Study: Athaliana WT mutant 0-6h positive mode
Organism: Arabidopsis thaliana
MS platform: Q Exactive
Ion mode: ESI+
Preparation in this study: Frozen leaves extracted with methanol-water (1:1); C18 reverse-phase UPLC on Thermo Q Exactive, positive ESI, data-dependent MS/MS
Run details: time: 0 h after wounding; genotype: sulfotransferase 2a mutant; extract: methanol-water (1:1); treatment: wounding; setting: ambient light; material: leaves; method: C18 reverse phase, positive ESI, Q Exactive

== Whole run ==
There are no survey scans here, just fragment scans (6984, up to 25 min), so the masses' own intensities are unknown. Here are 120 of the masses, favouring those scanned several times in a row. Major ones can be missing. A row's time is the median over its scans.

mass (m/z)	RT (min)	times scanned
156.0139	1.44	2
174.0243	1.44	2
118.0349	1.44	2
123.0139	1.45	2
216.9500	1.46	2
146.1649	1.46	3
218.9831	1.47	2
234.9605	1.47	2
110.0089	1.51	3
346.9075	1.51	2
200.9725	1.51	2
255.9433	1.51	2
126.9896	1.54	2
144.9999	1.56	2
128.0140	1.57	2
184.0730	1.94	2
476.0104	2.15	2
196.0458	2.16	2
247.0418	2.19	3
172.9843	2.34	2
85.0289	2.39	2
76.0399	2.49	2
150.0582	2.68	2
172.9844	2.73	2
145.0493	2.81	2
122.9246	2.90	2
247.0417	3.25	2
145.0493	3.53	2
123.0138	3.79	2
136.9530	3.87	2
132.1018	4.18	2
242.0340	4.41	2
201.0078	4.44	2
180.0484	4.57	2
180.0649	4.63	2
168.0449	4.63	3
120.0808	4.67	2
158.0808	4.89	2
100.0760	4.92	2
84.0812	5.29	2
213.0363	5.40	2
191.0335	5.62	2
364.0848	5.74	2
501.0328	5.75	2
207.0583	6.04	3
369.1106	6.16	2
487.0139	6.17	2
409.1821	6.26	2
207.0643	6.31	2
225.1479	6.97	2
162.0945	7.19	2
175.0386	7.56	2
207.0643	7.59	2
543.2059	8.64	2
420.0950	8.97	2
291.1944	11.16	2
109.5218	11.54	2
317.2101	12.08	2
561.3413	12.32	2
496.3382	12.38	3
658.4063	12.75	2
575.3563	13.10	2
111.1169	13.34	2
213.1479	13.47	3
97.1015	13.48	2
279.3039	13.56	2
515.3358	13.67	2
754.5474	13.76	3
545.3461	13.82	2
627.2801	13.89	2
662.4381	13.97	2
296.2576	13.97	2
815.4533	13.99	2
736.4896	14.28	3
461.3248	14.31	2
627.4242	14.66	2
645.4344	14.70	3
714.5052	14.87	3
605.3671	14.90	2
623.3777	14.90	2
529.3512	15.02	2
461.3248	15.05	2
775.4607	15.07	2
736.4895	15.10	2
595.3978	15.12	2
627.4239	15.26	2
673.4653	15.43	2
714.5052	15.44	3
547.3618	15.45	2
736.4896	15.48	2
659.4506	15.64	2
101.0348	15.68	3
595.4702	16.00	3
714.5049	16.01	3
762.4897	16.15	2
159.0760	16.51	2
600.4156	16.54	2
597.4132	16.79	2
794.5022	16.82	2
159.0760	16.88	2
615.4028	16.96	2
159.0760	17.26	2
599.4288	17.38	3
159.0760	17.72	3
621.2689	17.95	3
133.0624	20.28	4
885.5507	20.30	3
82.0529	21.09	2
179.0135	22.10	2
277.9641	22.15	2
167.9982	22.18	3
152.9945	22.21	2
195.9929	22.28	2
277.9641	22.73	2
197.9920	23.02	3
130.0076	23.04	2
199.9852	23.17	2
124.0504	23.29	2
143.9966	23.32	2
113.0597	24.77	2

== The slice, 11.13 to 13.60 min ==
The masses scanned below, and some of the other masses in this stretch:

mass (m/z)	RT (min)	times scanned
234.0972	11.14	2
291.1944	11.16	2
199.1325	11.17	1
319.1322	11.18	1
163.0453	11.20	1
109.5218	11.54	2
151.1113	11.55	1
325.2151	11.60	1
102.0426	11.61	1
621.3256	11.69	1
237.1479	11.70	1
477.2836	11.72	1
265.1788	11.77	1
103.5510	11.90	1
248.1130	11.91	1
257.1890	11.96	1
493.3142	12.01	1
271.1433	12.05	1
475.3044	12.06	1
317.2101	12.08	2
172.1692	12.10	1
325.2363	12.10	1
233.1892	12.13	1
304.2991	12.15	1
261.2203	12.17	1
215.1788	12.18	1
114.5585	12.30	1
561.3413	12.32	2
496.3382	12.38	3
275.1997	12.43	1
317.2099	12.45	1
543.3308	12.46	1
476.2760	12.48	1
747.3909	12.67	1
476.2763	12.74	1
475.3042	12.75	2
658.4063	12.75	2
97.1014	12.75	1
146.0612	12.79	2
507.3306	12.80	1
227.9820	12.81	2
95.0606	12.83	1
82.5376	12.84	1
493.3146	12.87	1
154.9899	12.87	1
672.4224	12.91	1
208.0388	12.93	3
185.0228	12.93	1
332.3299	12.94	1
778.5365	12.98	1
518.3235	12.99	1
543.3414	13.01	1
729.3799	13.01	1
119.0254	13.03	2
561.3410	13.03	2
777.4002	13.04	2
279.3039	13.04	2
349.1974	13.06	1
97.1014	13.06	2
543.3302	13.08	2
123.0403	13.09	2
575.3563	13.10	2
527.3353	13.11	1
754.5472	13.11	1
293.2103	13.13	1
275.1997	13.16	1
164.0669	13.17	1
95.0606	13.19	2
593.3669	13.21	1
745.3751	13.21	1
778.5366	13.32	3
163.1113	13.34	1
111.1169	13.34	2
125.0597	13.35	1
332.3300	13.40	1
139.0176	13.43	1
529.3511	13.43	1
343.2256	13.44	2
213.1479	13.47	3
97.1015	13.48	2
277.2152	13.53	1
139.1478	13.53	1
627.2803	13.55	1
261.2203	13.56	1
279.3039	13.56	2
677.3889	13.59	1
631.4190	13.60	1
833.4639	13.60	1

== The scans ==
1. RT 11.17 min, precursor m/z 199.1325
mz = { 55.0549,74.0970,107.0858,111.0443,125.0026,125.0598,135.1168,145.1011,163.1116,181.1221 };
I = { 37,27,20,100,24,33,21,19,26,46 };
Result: The ion is C11H19O3+.
Annotated peaks:
  55.0549: C4H7+ (loss of C7H12O3)
  107.0858: C8H11+ (loss of C3H8O3)
  111.0443: C6H7O2+ (loss of C5H12O)
  125.0598: C7H9O2+ (loss of C4H10O)
  135.1168: C10H15+ (loss of CH2O2 + H2O)
  145.1011: C11H13+ (loss of 3 H2O)
  163.1116: C11H15O+ (loss of 2 H2O)
  181.1221: C11H17O2+ (loss of H2O)

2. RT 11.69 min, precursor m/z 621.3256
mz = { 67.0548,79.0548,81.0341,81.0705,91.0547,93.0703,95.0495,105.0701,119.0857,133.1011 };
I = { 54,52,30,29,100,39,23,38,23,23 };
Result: Ion formula probably C33H49O11+.
Annotated peaks:
  67.0548: C5H7+
  79.0548: C6H7+
  81.0341: C5H5O+
  81.0705: C6H9+
  91.0547: C7H7+
  93.0703: C7H9+
  95.0495: C6H7O+
  105.0701: C8H9+
  119.0857: C9H11+
  133.1011: C10H13+

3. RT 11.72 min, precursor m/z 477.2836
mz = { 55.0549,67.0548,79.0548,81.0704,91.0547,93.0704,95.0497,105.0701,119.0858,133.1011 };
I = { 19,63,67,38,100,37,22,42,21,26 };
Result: The ion is C27H41O7+.
Annotated peaks:
  55.0549: C4H7+
  67.0548: C5H7+
  79.0548: C6H7+
  81.0704: C6H9+
  91.0547: C7H7+
  93.0704: C7H9+
  95.0497: C6H7O+
  105.0701: C8H9+
  119.0858: C9H11+
  133.1011: C10H13+

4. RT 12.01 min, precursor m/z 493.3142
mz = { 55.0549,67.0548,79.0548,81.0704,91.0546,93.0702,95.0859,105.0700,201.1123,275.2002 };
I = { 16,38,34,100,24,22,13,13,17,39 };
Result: The ion is C28H45O7+.
Annotated peaks:
  55.0549: C4H7+
  67.0548: C5H7+
  79.0548: C6H7+
  81.0704: C6H9+
  91.0546: C7H7+
  93.0702: C7H9+
  95.0859: C7H11+
  105.0700: C8H9+
  201.1123: C10H17O4+
  275.2002: C18H27O2+

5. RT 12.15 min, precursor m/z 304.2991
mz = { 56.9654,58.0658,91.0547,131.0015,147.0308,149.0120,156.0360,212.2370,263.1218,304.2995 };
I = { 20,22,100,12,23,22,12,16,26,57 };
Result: [M]+ of C21H38N: Benzododecinium, CCCCCCCCCCCC[N+](C)(C)Cc1ccccc1, or an isomer much like it. Likely class: Benzene and substituted derivatives.
Annotated peaks:
  58.0658: C3H8N+
  91.0547: C7H7+
  212.2370: C14H30N+ (loss of C7H8)
  304.2995: C21H38N+ (precursor)
Candidates for C21H38N [M]+, with the chance of each:
  Benzododecinium, CCCCCCCCCCCC[N+](C)(C)Cc1ccccc1: 0.36
  none of these: 0.64

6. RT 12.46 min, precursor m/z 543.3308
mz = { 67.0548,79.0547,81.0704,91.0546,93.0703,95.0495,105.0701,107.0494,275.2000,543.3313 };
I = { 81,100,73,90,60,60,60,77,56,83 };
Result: Ion formula probably C32H47O7+.
Annotated peaks:
  67.0548: C5H7+
  79.0547: C6H7+
  81.0704: C6H9+
  91.0546: C7H7+
  93.0703: C7H9+
  95.0495: C6H7O+
  105.0701: C8H9+
  107.0494: C7H7O+
  275.2000: C18H27O2+
  543.3313: C32H47O7+ (precursor)

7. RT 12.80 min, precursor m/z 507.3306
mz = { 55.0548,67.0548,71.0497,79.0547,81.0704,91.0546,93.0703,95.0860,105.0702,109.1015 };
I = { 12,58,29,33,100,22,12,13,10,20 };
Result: Tentative formulas, best first: C29H47O7+ 0.84. If right, neutral C29H46O7, [M+H]+. Assuming C29H47O7+: peaks explained: 109.1015 C8H13+, 105.0702 C8H9+, 95.0860 C7H11+, 93.0703 C7H9+, 91.0546 C7H7+, 81.0704 C6H9+, 79.0547 C6H7+, 71.0497 C4H7O+, 67.0548 C5H7+, 55.0548 C4H7+.

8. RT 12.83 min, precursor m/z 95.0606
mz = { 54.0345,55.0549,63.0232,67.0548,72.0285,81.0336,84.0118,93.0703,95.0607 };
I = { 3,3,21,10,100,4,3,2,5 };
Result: Ion formula probably C5H7N2+. This spectrum alone may not be enough to confirm it. Some main peaks are unassigned, so the spectrum may be mixed.

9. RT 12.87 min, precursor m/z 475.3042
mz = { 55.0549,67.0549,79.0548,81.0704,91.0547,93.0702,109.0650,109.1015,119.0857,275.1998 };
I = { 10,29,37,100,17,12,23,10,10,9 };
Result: Ion formula probably C28H43O6+.
Annotated peaks:
  55.0549: C4H7+
  67.0549: C5H7+
  79.0548: C6H7+
  81.0704: C6H9+
  91.0547: C7H7+
  93.0702: C7H9+
  109.0650: C7H9O+
  109.1015: C8H13+
  119.0857: C9H11+

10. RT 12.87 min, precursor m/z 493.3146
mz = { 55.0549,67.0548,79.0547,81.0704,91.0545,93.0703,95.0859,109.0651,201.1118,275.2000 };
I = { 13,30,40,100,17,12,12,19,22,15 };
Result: The ion is C28H45O7+.
Annotated peaks:
  55.0549: C4H7+
  67.0548: C5H7+
  79.0547: C6H7+
  81.0704: C6H9+
  91.0545: C7H7+
  93.0703: C7H9+
  95.0859: C7H11+
  109.0651: C7H9O+
  201.1118: C10H17O4+
  275.2000: C18H27O2+

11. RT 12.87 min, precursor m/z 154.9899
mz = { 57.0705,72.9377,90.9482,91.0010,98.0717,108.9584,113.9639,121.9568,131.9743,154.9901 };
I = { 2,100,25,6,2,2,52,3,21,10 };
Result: Likely inorganic or metal-containing ion.

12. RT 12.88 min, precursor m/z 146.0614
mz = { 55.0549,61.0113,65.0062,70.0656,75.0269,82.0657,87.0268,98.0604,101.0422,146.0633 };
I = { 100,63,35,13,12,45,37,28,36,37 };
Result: Likely formula C6H11NOS ([M+H]+, ion C6H12NOS+).
Annotated peaks:
  55.0549: C4H7+ (loss of C2H5NOS)
  61.0113: C2H5S+ (loss of C4H7NO)
  65.0062: CH5OS+ (loss of C5H7N)
  70.0656: C4H8N+ (loss of C2H4OS)
  75.0269: C3H7S+ (loss of C3H5NO)
  82.0657: C5H8N+ (loss of CH4OS)
  87.0268: C4H7S+ (loss of C2H5NO)
  98.0604: C5H8NO+ (loss of CH4S)
  101.0422: C5H9S+ (loss of CH3NO)
  146.0633: C6H12NOS+ (precursor)

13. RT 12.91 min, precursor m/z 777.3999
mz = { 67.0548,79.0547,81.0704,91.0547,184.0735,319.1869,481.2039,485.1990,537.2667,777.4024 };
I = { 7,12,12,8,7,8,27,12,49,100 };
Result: Ion formula probably C39H62NaO14+.
Annotated peaks:
  67.0548: C5H7+
  79.0547: C6H7+
  81.0704: C6H9+
  91.0547: C7H7+
  481.2039: C22H34NaO10+
  485.1990: C21H34NaO11+
  537.2667: C26H42NaO10+
  777.4024: C39H62NaO14+ (precursor)

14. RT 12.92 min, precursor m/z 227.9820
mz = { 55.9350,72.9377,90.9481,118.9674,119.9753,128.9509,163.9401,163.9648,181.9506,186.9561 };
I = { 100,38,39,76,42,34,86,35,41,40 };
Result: Likely inorganic or metal-containing ion.

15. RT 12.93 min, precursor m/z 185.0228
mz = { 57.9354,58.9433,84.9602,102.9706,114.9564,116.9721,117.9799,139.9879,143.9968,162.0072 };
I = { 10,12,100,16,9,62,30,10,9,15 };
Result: Likely inorganic or metal-containing ion.

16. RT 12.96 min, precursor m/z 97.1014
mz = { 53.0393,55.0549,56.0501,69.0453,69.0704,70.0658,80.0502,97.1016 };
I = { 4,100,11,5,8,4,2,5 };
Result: Ion formula probably C7H13+. Possibly formed in the source.
Annotated peaks:
  53.0393: C4H5+ (loss of C3H8)
  55.0549: C4H7+ (loss of C3H6)
  69.0704: C5H9+ (loss of C2H4)
  97.1016: C7H13+ (precursor)

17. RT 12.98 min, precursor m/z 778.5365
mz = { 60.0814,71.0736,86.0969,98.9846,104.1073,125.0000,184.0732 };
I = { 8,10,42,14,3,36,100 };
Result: Ion formula probably C42H78NNaO8P+. Likely class: Glycerophospholipids. This ion alone may not settle the call.
Annotated peaks:
  60.0814: C3H10N+
  86.0969: C5H12N+

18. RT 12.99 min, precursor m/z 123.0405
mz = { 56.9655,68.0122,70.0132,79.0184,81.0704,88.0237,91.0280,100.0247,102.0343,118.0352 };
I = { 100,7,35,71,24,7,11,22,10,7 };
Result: Not annotated.

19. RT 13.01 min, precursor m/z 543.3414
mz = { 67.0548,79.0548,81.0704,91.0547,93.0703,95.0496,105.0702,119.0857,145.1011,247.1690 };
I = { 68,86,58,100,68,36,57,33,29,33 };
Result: Fragments with one fitting formula: 145.1011 C11H13+, 119.0857 C9H11+, 105.0702 C8H9+, 95.0496 C6H7O+, 93.0703 C7H9+, 91.0547 C7H7+, 81.0704 C6H9+, 79.0548 C6H7+, 67.0548 C5H7+. Often a marker: 91.0547 (benzyl or tropylium); isomers are possible.

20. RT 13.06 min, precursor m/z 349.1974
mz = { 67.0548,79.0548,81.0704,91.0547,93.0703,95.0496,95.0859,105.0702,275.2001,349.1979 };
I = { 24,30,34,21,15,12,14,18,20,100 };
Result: Likely formula C18H30O5 ([M+Na]+, ion C18H30NaO5+).
Annotated peaks:
  67.0548: C5H7+
  79.0548: C6H7+
  81.0704: C6H9+
  91.0547: C7H7+
  93.0703: C7H9+
  95.0496: C6H7O+
  95.0859: C7H11+
  105.0702: C8H9+
  275.2001: C16H28NaO2+ (loss of C2H2O3)
  349.1979: C18H30NaO5+ (precursor)

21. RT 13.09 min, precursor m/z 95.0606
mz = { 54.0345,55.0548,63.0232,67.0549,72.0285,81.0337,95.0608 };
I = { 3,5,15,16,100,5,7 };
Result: Ion formula probably C5H7N2+. This spectrum alone may not be enough to confirm it. Some main peaks are unassigned, so the spectrum may be mixed.

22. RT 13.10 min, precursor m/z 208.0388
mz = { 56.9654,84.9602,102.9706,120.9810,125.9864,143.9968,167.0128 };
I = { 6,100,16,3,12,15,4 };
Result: Likely inorganic or metal-containing ion.

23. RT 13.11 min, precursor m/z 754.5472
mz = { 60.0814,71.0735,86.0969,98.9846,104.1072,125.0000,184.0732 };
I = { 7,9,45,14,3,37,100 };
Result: Fragments with one fitting formula: 86.0969 C5H12N+, 60.0814 C3H10N+.

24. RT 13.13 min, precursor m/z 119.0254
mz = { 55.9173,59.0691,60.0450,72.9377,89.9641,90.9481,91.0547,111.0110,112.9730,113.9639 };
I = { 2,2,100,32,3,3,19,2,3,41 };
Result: Unassigned.

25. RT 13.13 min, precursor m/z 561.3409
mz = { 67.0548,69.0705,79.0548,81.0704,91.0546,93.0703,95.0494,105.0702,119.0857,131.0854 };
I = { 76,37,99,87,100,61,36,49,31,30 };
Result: The ion is C32H49O8+.
Annotated peaks:
  67.0548: C5H7+
  69.0705: C5H9+
  79.0548: C6H7+
  81.0704: C6H9+
  91.0546: C7H7+
  93.0703: C7H9+
  95.0494: C6H7O+
  105.0702: C8H9+
  119.0857: C9H11+
  131.0854: C10H11+

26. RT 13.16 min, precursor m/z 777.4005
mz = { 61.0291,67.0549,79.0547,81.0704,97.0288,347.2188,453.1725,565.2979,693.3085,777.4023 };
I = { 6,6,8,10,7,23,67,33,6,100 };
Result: Likely formula C39H62O14 ([M+Na]+, ion C39H62NaO14+).
Annotated peaks:
  61.0291: C2H5O2+
  67.0549: C5H7+
  79.0547: C6H7+
  81.0704: C6H9+
  97.0288: C5H5O2+
  347.2188: C19H32NaO4+
  453.1725: C20H30NaO10+
  565.2979: C28H46NaO10+
  693.3085: C33H50NaO14+ (loss of C6H12)
  777.4023: C39H62NaO14+ (precursor)

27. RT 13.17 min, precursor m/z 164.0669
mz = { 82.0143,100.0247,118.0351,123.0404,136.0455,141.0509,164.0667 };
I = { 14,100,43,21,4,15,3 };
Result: Probably not a sample metabolite as such: magnesium adduct ion, MgC6H10N3O+.

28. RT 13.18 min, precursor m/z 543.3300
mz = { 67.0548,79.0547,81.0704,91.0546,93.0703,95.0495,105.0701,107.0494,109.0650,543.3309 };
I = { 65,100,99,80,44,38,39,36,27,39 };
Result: Ion formula probably C32H47O7+.
Annotated peaks:
  67.0548: C5H7+
  79.0547: C6H7+
  81.0704: C6H9+
  91.0546: C7H7+
  93.0703: C7H9+
  95.0495: C6H7O+
  105.0701: C8H9+
  107.0494: C7H7O+
  109.0650: C7H9O+
  543.3309: C32H47O7+ (precursor)

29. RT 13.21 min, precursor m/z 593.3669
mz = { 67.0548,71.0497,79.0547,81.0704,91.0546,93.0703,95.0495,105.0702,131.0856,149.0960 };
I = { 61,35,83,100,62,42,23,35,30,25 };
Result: Ion formula probably C33H53O9+.
Annotated peaks:
  67.0548: C5H7+
  71.0497: C4H7O+
  79.0547: C6H7+
  81.0704: C6H9+
  91.0546: C7H7+
  93.0703: C7H9+
  95.0495: C6H7O+
  105.0702: C8H9+
  131.0856: C10H11+
  149.0960: C10H13O+

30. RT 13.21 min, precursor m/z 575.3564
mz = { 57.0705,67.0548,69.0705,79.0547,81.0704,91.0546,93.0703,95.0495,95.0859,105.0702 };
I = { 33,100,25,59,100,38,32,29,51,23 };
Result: The ion is C33H51O8+.
Annotated peaks:
  57.0705: C4H9+
  67.0548: C5H7+
  69.0705: C5H9+
  79.0547: C6H7+
  81.0704: C6H9+
  91.0546: C7H7+
  93.0703: C7H9+
  95.0495: C6H7O+
  95.0859: C7H11+
  105.0702: C8H9+

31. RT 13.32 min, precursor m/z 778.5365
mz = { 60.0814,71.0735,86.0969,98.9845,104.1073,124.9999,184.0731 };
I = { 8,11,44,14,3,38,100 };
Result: Ion formula probably C42H78NNaO8P+. Likely class: Glycerophospholipids. This ion alone may not settle the call.
Annotated peaks:
  60.0814: C3H10N+
  86.0969: C5H12N+

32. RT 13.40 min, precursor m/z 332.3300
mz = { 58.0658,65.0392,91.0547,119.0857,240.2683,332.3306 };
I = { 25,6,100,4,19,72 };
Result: [M]+ of C23H42N: Benzyl-dimethyl-tetradecylammonium, CCCCCCCCCCCCCC[N+](C)(C)Cc1ccccc1, or an isomer much like it. Likely class: Benzene and substituted derivatives.
Annotated peaks:
  58.0658: C3H8N+
  65.0392: C5H5+
  91.0547: C7H7+
  240.2683: C16H34N+ (loss of C7H8)
  332.3306: C23H42N+ (precursor)
Candidates for C23H42N [M]+, with the chance of each:
  Benzyl-dimethyl-tetradecylammonium, CCCCCCCCCCCCCC[N+](C)(C)Cc1ccccc1: 0.48
  none of these: 0.52

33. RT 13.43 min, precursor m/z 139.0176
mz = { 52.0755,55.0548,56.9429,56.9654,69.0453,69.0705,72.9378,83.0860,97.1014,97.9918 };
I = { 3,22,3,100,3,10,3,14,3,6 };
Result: Fragments with one fitting formula: 55.0548 C4H7+.

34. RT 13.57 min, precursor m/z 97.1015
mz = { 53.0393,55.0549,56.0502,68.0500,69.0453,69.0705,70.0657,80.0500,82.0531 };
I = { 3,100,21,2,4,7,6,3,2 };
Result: The ion is C7H13+. Possibly formed in the source.
Annotated peaks:
  55.0549: C4H7+ (loss of C3H6)
  69.0705: C5H9+ (loss of C2H4)

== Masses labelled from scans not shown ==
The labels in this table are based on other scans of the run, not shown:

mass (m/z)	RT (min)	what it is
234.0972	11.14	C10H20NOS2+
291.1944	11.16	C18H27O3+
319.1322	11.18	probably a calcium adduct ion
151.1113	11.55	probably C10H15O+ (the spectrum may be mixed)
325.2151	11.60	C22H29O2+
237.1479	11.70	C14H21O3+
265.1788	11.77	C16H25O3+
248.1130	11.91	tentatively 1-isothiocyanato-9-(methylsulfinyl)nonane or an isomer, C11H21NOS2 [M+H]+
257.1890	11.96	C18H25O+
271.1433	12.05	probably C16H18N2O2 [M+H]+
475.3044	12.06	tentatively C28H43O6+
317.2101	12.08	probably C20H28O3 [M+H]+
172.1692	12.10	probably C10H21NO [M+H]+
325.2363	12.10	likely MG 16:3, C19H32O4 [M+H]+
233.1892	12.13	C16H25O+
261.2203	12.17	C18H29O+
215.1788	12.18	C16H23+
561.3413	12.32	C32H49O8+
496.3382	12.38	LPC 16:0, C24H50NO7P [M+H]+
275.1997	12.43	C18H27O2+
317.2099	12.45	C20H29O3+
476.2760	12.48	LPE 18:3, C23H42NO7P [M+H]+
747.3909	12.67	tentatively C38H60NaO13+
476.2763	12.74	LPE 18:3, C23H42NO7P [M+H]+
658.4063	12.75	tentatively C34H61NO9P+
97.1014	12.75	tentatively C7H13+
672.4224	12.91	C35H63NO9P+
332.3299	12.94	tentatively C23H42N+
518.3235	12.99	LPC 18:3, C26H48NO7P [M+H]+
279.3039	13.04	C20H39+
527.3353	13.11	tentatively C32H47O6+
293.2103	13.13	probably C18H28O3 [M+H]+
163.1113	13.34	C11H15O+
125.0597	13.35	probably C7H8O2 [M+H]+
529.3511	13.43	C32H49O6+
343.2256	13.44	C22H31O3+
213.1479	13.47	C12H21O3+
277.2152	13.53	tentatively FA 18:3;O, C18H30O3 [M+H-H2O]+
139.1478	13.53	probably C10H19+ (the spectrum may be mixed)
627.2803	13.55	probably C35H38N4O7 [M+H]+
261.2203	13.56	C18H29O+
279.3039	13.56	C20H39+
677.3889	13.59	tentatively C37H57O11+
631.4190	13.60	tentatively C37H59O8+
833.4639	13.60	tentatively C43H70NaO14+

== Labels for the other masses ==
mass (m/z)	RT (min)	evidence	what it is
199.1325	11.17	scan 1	C11H19O3+
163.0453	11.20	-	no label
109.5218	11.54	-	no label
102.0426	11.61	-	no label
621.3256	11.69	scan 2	tentatively C33H49O11+
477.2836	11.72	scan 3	C27H41O7+
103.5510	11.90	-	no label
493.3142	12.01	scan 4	C28H45O7+
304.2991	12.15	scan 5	Benzododecinium or an isomer, C21H38N [M]+, usually a lab contaminant
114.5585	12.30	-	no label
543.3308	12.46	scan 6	tentatively C32H47O7+
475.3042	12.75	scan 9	tentatively C28H43O6+
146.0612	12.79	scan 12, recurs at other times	probably C6H11NOS [M+H]+ (perhaps background, or a peak's tail)
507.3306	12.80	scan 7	no label
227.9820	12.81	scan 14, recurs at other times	probably an inorganic or metal-containing ion (perhaps background, or a peak's tail)
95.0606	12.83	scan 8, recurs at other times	tentatively C5H7N2+ (the spectrum may be mixed) (perhaps background, or a peak's tail)
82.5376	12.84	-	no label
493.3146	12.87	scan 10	C28H45O7+
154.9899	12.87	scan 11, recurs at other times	probably an inorganic or metal-containing ion (perhaps background, or a peak's tail)
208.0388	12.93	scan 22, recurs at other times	probably an inorganic or metal-containing ion (perhaps background, or a peak's tail)
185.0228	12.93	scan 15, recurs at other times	probably an inorganic or metal-containing ion (perhaps background, or a peak's tail)
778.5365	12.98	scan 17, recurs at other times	tentatively C42H78NNaO8P+ (perhaps background, or a peak's tail)
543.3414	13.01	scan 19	no label
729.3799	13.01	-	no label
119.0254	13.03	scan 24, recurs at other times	no label (perhaps background, or a peak's tail)
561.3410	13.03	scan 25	C32H49O8+
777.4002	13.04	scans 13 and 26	probably C39H62O14 [M+Na]+
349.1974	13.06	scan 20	probably C18H30O5 [M+Na]+
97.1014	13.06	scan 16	tentatively C7H13+
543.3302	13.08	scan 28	tentatively C32H47O7+
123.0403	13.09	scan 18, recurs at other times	no label (perhaps background, or a peak's tail)
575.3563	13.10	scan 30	C33H51O8+
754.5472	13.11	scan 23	no label
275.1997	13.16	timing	probably [M+H-H2O]+ of the molecule that gives 293.2103 (C18H28O3)
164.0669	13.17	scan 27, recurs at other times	probably a magnesium adduct ion (perhaps background, or a peak's tail)
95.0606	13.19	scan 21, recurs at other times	tentatively C5H7N2+ (the spectrum may be mixed) (perhaps background, or a peak's tail)
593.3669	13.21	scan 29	tentatively C33H53O9+
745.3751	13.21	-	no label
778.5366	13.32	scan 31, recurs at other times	tentatively C42H78NNaO8P+ (perhaps background, or a peak's tail)
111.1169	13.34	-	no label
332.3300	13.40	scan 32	Benzyl-dimethyl-tetradecylammonium or an isomer, C23H42N [M]+, usually a lab contaminant
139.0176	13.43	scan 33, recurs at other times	no label (perhaps background, or a peak's tail)
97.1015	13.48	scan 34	probably C7H13+

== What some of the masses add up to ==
- At 13.13 min, 2 masses probably come from one molecule, C18H28O3: 293.2103 [M+H]+ and 275.1997 [M+H-H2O]+.